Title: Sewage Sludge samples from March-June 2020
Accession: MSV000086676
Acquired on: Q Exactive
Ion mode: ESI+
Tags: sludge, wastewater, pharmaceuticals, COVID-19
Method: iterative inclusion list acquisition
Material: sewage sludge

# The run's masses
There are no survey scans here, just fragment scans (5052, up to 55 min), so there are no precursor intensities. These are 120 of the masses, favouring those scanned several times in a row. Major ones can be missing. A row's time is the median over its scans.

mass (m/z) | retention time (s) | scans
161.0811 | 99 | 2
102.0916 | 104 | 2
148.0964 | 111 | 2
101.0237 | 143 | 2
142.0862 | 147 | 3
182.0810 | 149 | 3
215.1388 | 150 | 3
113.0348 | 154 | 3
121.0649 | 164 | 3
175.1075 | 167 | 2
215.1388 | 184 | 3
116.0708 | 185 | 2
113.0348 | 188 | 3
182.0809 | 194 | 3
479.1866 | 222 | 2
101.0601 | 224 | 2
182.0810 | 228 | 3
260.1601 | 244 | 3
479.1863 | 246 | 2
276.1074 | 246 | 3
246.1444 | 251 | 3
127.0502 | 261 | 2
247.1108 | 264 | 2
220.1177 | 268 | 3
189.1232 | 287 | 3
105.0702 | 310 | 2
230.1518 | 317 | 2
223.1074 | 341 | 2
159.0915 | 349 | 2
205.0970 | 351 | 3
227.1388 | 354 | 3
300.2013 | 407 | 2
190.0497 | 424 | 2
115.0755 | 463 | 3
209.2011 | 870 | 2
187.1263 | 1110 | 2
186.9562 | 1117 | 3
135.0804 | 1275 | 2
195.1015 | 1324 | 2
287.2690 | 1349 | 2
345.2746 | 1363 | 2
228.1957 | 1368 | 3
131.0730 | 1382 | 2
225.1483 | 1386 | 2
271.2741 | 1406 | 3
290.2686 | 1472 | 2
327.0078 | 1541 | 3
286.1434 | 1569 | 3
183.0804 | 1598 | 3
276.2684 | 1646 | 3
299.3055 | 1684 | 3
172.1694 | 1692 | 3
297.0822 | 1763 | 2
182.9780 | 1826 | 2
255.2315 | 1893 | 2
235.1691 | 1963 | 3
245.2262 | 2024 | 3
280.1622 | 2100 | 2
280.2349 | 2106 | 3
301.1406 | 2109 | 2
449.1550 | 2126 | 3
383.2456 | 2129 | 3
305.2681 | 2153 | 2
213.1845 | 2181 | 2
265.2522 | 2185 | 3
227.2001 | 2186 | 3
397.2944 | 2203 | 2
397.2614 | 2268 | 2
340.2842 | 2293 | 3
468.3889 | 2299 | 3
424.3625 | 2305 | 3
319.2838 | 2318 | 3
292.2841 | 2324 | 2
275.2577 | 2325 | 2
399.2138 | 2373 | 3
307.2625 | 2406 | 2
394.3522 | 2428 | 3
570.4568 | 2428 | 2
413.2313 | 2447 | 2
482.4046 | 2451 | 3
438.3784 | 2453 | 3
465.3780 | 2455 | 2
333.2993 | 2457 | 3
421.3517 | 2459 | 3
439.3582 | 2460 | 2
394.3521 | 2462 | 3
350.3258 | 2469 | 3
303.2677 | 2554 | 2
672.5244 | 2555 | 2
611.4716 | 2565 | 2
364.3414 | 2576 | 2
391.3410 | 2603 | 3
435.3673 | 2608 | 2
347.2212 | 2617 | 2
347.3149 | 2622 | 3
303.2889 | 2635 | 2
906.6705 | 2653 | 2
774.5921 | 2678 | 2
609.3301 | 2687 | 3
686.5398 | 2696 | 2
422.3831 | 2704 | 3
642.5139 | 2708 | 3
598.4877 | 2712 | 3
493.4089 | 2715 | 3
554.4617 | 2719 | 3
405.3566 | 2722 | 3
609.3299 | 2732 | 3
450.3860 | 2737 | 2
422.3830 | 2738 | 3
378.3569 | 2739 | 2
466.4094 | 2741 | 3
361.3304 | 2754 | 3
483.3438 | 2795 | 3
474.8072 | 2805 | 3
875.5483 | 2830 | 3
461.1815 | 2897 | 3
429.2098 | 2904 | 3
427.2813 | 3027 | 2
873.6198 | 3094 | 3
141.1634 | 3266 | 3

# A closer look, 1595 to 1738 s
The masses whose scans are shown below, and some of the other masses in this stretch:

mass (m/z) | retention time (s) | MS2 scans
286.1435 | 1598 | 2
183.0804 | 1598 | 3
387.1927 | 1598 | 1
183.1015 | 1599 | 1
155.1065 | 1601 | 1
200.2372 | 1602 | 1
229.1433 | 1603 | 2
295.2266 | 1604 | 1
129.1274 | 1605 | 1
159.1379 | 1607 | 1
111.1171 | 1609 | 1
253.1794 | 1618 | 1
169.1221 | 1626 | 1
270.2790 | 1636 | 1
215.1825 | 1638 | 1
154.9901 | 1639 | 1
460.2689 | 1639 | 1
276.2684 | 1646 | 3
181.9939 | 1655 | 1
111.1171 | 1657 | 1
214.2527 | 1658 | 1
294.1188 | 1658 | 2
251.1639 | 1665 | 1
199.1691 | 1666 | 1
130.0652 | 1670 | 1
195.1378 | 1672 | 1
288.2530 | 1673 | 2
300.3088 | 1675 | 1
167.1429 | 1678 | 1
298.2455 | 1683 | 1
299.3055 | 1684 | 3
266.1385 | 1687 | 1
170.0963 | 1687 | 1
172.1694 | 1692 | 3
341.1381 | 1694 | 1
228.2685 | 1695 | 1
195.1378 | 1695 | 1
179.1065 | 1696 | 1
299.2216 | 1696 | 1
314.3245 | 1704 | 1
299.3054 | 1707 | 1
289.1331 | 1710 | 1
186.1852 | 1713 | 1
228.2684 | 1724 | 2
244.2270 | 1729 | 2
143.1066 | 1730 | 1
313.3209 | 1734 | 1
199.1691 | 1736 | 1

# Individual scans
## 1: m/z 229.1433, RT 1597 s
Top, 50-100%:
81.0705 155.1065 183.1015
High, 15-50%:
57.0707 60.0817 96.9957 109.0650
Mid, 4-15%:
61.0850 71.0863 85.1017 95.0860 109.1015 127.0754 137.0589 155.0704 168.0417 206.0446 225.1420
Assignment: C12H21O4+; most likely C12H20O4 as [M+H]+. No structure assigned. Confidence 0.97. Likely class: Carboxylic acids and derivatives.
Chance of each structure for C12H20O4 [M+H]+: diethyl cyclohexane-1,4-dicarboxylate, CCOC(=O)C1CCC(C(=O)OCC)CC1: 7%; Diethyl hexahydrophthalate, CCOC(=O)C1CCCCC1C(=O)OCC: 6%; diethyl cyclohexane-1,3-dicarboxylate, CCOC(=O)C1CCCC(C(=O)OCC)C1: 5%; none of these: 82%
Assigned peaks: 57.0707 C4H9+ (C8H12O4 lost); 71.0863 C5H11+ (C7H10O4 lost); 81.0705 C6H9+ (C6H12O4 lost); 85.1017 C6H13+ (C6H8O4 lost); 95.0860 C7H11+ (C5H10O4 lost); 109.0650 C7H9O+ (C5H12O3 lost); 109.1015 C8H13+ (C4H8O4 lost); 127.0754 C7H11O2+ (C5H10O2 lost); 155.0704 C8H11O3+ (C4H10O lost); 155.1065 C9H15O2+ (C3H6O2 lost); 183.1015 C10H15O3+ (C2H6O lost)

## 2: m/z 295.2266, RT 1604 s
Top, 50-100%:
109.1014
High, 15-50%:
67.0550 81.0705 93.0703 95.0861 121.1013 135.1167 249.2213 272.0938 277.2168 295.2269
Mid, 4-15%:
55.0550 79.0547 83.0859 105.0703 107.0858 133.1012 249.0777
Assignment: Ion formula C18H31O3+; adduct and structure open. Confidence 1.00.
Assigned peaks: 55.0550 C4H7+; 67.0550 C5H7+; 79.0547 C6H7+; 81.0705 C6H9+; 83.0859 C6H11+; 93.0703 C7H9+; 95.0861 C7H11+; 105.0703 C8H9+ (C10H22O3 lost); 107.0858 C8H11+ (C10H20O3 lost); 109.1014 C8H13+ (C10H18O3 lost); 121.1013 C9H13+ (C9H18O3 lost); 133.1012 C10H13+ (C8H18O3 lost); 135.1167 C10H15+ (C8H16O3 lost); 249.2213 C17H29O+ (CH2O2 lost); 277.2168 C18H29O2+ (H2O lost); 295.2269 C18H31O3+ precursor

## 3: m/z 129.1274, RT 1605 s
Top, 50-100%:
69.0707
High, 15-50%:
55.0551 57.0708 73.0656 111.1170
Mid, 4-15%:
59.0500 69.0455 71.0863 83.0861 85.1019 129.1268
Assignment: Ion formula C8H17O+; adduct and structure open. Confidence 1.00.
Assigned peaks: 55.0551 C4H7+ (C4H10O lost); 57.0708 C4H9+ (C4H8O lost); 59.0500 C3H7O+ (C5H10 lost); 69.0707 C5H9+ (C3H8O lost); 71.0863 C5H11+ (C3H6O lost); 73.0656 C4H9O+ (C4H8 lost); 83.0861 C6H11+ (C2H6O lost); 85.1019 C6H13+ (C2H4O lost); 111.1170 C8H15+ (H2O lost); 129.1268 C8H17O+ precursor

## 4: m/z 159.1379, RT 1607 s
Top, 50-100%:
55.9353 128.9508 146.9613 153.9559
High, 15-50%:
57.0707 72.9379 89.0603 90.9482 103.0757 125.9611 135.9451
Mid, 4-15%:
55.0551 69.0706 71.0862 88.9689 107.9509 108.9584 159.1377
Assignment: Reads as inorganic or metal-containing ion. Confidence 0.80.

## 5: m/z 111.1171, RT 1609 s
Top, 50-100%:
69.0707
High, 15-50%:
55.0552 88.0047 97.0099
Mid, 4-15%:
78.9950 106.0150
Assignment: Ion formula C8H15+; adduct and structure open. Confidence 0.99.
Assigned peaks: 55.0552 C4H7+ (C4H8 lost); 69.0707 C5H9+ (C3H6 lost)

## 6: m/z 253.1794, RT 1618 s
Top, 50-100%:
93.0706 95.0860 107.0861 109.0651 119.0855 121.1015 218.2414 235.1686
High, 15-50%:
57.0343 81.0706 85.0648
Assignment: Ion formula C15H25O3+; adduct and structure open. Confidence 1.00.
Assigned peaks: 57.0343 C3H5O+ (C12H20O2 lost); 81.0706 C6H9+ (C9H16O3 lost); 85.0648 C5H9O+ (C10H16O2 lost); 93.0706 C7H9+ (C8H16O3 lost); 95.0860 C7H11+ (C8H14O3 lost); 107.0861 C8H11+ (C7H14O3 lost); 109.0651 C7H9O+ (C8H16O2 lost); 119.0855 C9H11+ (C6H14O3 lost); 121.1015 C9H13+ (C6H12O3 lost)

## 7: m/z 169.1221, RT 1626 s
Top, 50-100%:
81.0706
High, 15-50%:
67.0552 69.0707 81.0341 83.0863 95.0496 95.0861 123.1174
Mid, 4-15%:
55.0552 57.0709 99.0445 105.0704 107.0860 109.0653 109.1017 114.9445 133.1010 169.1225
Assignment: Ion formula C10H17O2+; adduct and structure open. Confidence 1.00.
Assigned peaks: 55.0552 C4H7+ (C6H10O2 lost); 57.0709 C4H9+ (C6H8O2 lost); 67.0552 C5H7+ (C5H10O2 lost); 69.0707 C5H9+ (C5H8O2 lost); 81.0341 C5H5O+ (C5H12O lost); 81.0706 C6H9+ (C4H8O2 lost); 83.0863 C6H11+ (C4H6O2 lost); 95.0496 C6H7O+ (C4H10O lost); 95.0861 C7H11+ (C3H6O2 lost); 99.0445 C5H7O2+ (C5H10 lost); 105.0704 C8H9+; 107.0860 C8H11+ (C2H6O2 lost); 109.0653 C7H9O+ (C3H8O lost); 109.1017 C8H13+ (C2H4O2 lost); 123.1174 C9H15+ (CH2O2 lost); 133.1010 C10H13+ (2 H2O lost); 169.1225 C10H17O2+ precursor

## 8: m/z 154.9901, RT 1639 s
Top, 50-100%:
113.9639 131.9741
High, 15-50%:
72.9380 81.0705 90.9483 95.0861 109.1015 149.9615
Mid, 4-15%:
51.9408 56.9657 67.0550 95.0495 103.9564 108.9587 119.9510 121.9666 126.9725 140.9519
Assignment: Reads as inorganic or metal-containing ion. Confidence 0.80.

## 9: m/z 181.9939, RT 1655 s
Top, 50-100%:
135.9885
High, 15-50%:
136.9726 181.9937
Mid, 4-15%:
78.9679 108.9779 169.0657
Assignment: C4H8NO3S2+; most likely C4H7NO3S2 as [M+H]+. No structure assigned. Confidence 0.84. Likely class: Carboxylic acids and derivatives.
Assigned peaks: 78.9679 CH3S2+ (C3H5NO3 lost); 108.9779 C2H5OS2+ (C2H3NO2 lost); 135.9885 C3H6NOS2+ (CH2O2 lost); 136.9726 C3H5O2S2+ (CH3NO lost); 181.9937 C4H8NO3S2+ precursor

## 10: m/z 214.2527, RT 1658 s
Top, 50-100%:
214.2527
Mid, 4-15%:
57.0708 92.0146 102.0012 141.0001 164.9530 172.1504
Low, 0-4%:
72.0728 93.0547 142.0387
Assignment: Ion formula probably C14H32N+.

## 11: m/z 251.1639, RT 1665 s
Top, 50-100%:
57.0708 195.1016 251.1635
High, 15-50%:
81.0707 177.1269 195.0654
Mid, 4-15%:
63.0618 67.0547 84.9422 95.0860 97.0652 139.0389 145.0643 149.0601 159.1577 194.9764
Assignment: Mass differences fit C4H8 to 195.1016. By mass alone: 139.0389 C7H7O3+, 97.0652 C6H9O+, 95.0860 C7H11+.

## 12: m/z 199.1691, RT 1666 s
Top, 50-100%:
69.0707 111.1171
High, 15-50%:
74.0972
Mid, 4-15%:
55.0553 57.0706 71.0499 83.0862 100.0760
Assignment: C12H23O2+; most likely C12H22O2 as [M+H]+. No structure assigned. Confidence 0.88.
Assigned peaks: 55.0553 C4H7+ (C8H16O2 lost); 57.0706 C4H9+ (C8H14O2 lost); 69.0707 C5H9+ (C7H14O2 lost); 71.0499 C4H7O+ (C8H16O lost); 83.0862 C6H11+ (C6H12O2 lost); 111.1171 C8H15+ (C4H8O2 lost)

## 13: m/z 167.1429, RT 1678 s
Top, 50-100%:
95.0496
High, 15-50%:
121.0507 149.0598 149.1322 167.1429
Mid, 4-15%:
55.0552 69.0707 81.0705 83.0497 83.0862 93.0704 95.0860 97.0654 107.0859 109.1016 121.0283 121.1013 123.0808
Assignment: C11H19O+; most likely C11H18O as [M+H]+. No structure assigned. Confidence 0.74.
Assigned peaks: 55.0552 C4H7+ (C7H12O lost); 69.0707 C5H9+ (C6H10O lost); 81.0705 C6H9+ (C5H10O lost); 83.0497 C5H7O+ (C6H12 lost); 83.0862 C6H11+ (C5H8O lost); 93.0704 C7H9+ (C4H10O lost); 95.0496 C6H7O+ (C5H12 lost); 95.0860 C7H11+ (C4H8O lost); 97.0654 C6H9O+ (C5H10 lost); 107.0859 C8H11+ (C3H8O lost); 109.1016 C8H13+ (C3H6O lost); 121.1013 C9H13+ (C2H6O lost); 123.0808 C8H11O+ (C3H8 lost); 149.1322 C11H17+ (H2O lost); 167.1429 C11H19O+ precursor

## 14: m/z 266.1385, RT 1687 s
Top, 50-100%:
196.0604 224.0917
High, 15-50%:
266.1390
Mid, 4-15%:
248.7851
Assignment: Ion formula C14H20NO4+; adduct and structure open. Confidence 0.95.
Assigned peaks: 196.0604 C9H10NO4+ (C5H10 lost); 224.0917 C11H14NO4+ (C3H6 lost); 266.1390 C14H20NO4+ precursor

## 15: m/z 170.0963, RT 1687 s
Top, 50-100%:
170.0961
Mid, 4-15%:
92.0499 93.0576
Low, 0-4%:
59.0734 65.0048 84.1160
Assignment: Ion formula C12H12N+; adduct and structure open. Confidence 1.00. Likely class: Benzene and substituted derivatives.
Assigned peaks: 92.0499 C6H6N+ (C6H6 lost); 93.0576 C6H7N+•; 170.0961 C12H12N+ precursor

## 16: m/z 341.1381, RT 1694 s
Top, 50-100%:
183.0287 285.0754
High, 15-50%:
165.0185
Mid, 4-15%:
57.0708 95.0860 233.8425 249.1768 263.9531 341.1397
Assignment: [M+H]+ of C20H20O5; probably 6-Prenylnaringenin, CC(C)=CCc1c(O)cc2c(c1O)C(=O)CC(c1ccc(O)cc1)O2 or a near isomer. Confidence 0.88. Likely class: Flavonoids.
Assigned peaks: 57.0708 C4H9+; 95.0860 C7H11+; 165.0185 C8H5O4+ (C12H16O lost); 183.0287 C8H7O5+ (C12H14 lost); 341.1397 C20H21O5+ precursor

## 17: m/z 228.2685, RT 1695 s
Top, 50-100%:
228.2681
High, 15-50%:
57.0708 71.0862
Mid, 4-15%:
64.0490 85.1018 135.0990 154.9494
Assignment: Ion formula C15H34N+; adduct and structure open. Confidence 1.00.
Assigned peaks: 57.0708 C4H9+ (C11H25N lost); 71.0862 C5H11+ (C10H23N lost); 85.1018 C6H13+ (C9H21N lost); 228.2681 C15H34N+ precursor

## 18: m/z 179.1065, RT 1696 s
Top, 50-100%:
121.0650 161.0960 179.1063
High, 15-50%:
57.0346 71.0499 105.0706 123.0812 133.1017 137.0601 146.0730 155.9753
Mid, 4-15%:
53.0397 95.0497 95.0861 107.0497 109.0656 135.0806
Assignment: C11H15O2+; most likely C11H14O2 as [M+H]+. No structure assigned. Confidence 0.78.
Assigned peaks: 53.0397 C4H5+ (C7H10O2 lost); 57.0346 C3H5O+ (C8H10O lost); 71.0499 C4H7O+ (C7H8O lost); 95.0497 C6H7O+ (C5H8O lost); 95.0861 C7H11+ (C4H4O2 lost); 105.0706 C8H9+ (C3H6O2 lost); 107.0497 C7H7O+ (C4H8O lost); 109.0656 C7H9O+ (C4H6O lost); 121.0650 C8H9O+ (C3H6O lost); 123.0812 C8H11O+ (C3H4O lost); 133.1017 C10H13+ (CH2O2 lost); 135.0806 C9H11O+ (C2H4O lost); 137.0601 C8H9O2+ (C3H6 lost); 146.0730 C10H10O+•; 161.0960 C11H13O+ (H2O lost); 179.1063 C11H15O2+ precursor

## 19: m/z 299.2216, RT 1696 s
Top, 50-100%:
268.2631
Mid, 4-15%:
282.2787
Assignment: Ion formula probably C17H31O4+. This spectrum alone may not be enough to confirm it. Much of the strong signal is not assigned to this ion.

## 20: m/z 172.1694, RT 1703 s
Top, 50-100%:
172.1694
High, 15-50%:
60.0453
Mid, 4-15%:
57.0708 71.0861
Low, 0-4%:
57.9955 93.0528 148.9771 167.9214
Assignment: C10H22NO+; most likely C10H21NO as [M+H]+. No structure assigned. Confidence 0.95.
Assigned peaks: 57.0708 C4H9+ (C6H13NO lost); 60.0453 C2H6NO+ (C8H16 lost); 71.0861 C5H11+ (C5H11NO lost); 172.1694 C10H22NO+ precursor

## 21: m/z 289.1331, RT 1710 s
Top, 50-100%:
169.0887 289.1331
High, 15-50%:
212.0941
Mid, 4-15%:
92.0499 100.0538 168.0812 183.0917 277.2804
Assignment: C19H17N2O+; most likely C19H16N2O as [M+H]+. No structure assigned. Confidence 0.93.
Chance of each structure for C19H16N2O [M+H]+: 4-[(4-anilinophenyl)iminomethyl]phenol, Oc1ccc(C=Nc2ccc(Nc3ccccc3)cc2)cc1: 9%; 2-[(4-anilinophenyl)iminomethyl]phenol, Oc1ccccc1C=Nc1ccc(Nc2ccccc2)cc1: 4%; none of these: 87%
Assigned peaks: 92.0499 C6H6N+ (C13H11NO lost); 168.0812 C12H10N+ (C7H7NO lost); 169.0887 C12H11N+•; 183.0917 C12H11N2+ (C7H6O lost); 289.1331 C19H17N2O+ precursor

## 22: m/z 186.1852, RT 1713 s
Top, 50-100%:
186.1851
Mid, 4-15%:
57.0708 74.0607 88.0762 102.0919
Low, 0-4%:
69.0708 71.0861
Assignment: [M+H]+ of C11H23NO; probably undecanamide, CCCCCCCCCCC(N)=O or a near isomer. Confidence 0.71. Likely class: Fatty Acyls.
Assigned peaks: 57.0708 C4H9+ (C7H15NO lost); 69.0708 C5H9+ (C6H15NO lost); 71.0861 C5H11+ (C6H13NO lost); 74.0607 C3H8NO+ (C8H16 lost); 88.0762 C4H10NO+ (C7H14 lost); 102.0919 C5H12NO+ (C6H12 lost); 186.1851 C11H24NO+ precursor

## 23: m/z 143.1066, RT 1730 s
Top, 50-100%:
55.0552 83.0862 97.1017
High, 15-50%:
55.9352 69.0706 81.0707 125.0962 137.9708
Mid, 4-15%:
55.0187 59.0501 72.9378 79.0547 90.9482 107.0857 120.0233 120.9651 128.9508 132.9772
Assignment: [M+H]+ of C8H14O2; best candidate, uncertain: gamma-Octanolactone, CCCCC1CCC(=O)O1. Confidence 0.50.
Chance of each structure for C8H14O2 [M+H]+: gamma-Octanolactone, CCCCC1CCC(=O)O1: 50%; CCCC1CCCC(=O)O1: 17%; none of these: 33%
Assigned peaks: 55.0187 C3H3O+ (C5H12O lost); 55.0552 C4H7+ (C4H8O2 lost); 59.0501 C3H7O+ (C5H8O lost); 69.0706 C5H9+ (C3H6O2 lost); 79.0547 C6H7+; 81.0707 C6H9+ (C2H6O2 lost); 83.0862 C6H11+ (C2H4O2 lost); 97.1017 C7H13+ (CH2O2 lost); 107.0857 C8H11+ (2 H2O lost); 125.0962 C8H13O+ (H2O lost)

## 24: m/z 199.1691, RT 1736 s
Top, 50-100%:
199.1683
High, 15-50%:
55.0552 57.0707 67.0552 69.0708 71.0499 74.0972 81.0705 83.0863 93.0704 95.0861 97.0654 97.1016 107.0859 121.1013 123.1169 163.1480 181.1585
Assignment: Mass differences fit H2O to 181.1585, 2 H2O to 163.1480. By mass alone: 123.1169 C9H15+, 97.1016 C7H13+, 97.0654 C6H9O+, 95.0861 C7H11+, 81.0705 C6H9+, 71.0499 C4H7O+.

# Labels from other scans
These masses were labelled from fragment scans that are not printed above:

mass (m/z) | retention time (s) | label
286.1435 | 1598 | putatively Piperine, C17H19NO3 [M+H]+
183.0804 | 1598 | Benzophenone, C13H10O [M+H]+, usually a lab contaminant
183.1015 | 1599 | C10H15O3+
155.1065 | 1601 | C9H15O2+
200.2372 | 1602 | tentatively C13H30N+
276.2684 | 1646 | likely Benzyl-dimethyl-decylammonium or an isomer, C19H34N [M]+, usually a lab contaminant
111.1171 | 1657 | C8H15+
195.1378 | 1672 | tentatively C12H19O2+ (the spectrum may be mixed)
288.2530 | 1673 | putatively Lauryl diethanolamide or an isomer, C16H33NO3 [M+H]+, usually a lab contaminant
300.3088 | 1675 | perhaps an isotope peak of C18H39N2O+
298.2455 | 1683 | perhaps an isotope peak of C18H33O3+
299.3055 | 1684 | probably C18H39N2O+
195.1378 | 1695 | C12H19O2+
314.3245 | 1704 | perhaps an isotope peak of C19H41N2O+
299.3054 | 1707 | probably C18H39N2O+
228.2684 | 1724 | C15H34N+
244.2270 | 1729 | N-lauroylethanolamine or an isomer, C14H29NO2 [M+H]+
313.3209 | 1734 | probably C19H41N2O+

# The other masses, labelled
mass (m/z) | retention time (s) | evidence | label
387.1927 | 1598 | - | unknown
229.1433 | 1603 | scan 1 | probably C12H20O4 [M+H]+
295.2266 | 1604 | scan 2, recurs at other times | C18H31O3+ (perhaps background, or a peak's tail)
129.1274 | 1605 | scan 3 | C8H17O+
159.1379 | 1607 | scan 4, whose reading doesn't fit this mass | unknown
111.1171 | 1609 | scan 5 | C8H15+
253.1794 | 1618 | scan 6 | C15H25O3+
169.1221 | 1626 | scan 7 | C10H17O2+
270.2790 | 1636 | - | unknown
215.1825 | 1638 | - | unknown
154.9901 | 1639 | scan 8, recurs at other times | probably an inorganic or metal-containing ion (perhaps background, or a peak's tail)
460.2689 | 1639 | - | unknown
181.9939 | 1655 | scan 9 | probably C4H7NO3S2 [M+H]+
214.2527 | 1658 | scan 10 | tentatively C14H32N+
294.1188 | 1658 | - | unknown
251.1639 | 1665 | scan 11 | unknown
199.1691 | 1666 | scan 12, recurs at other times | probably C12H22O2 [M+H]+ (perhaps background, or a peak's tail)
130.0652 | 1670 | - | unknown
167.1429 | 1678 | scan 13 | probably C11H18O [M+H]+
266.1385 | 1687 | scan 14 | C14H20NO4+
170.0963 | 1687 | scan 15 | C12H12N+
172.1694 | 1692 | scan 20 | probably C10H21NO [M+H]+
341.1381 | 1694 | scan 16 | likely 6-Prenylnaringenin or an isomer, C20H20O5 [M+H]+
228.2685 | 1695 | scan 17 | C15H34N+
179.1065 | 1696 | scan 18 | probably C11H14O2 [M+H]+
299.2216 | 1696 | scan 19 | tentatively C17H31O4+ (the spectrum may be mixed)
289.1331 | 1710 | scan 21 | probably C19H16N2O [M+H]+
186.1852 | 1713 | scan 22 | likely undecanamide or an isomer, C11H23NO [M+H]+
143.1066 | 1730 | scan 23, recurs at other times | tentatively gamma-Octanolactone, C8H14O2 [M+H]+ (perhaps background, or a peak's tail)
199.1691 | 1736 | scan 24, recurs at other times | unknown (perhaps background, or a peak's tail)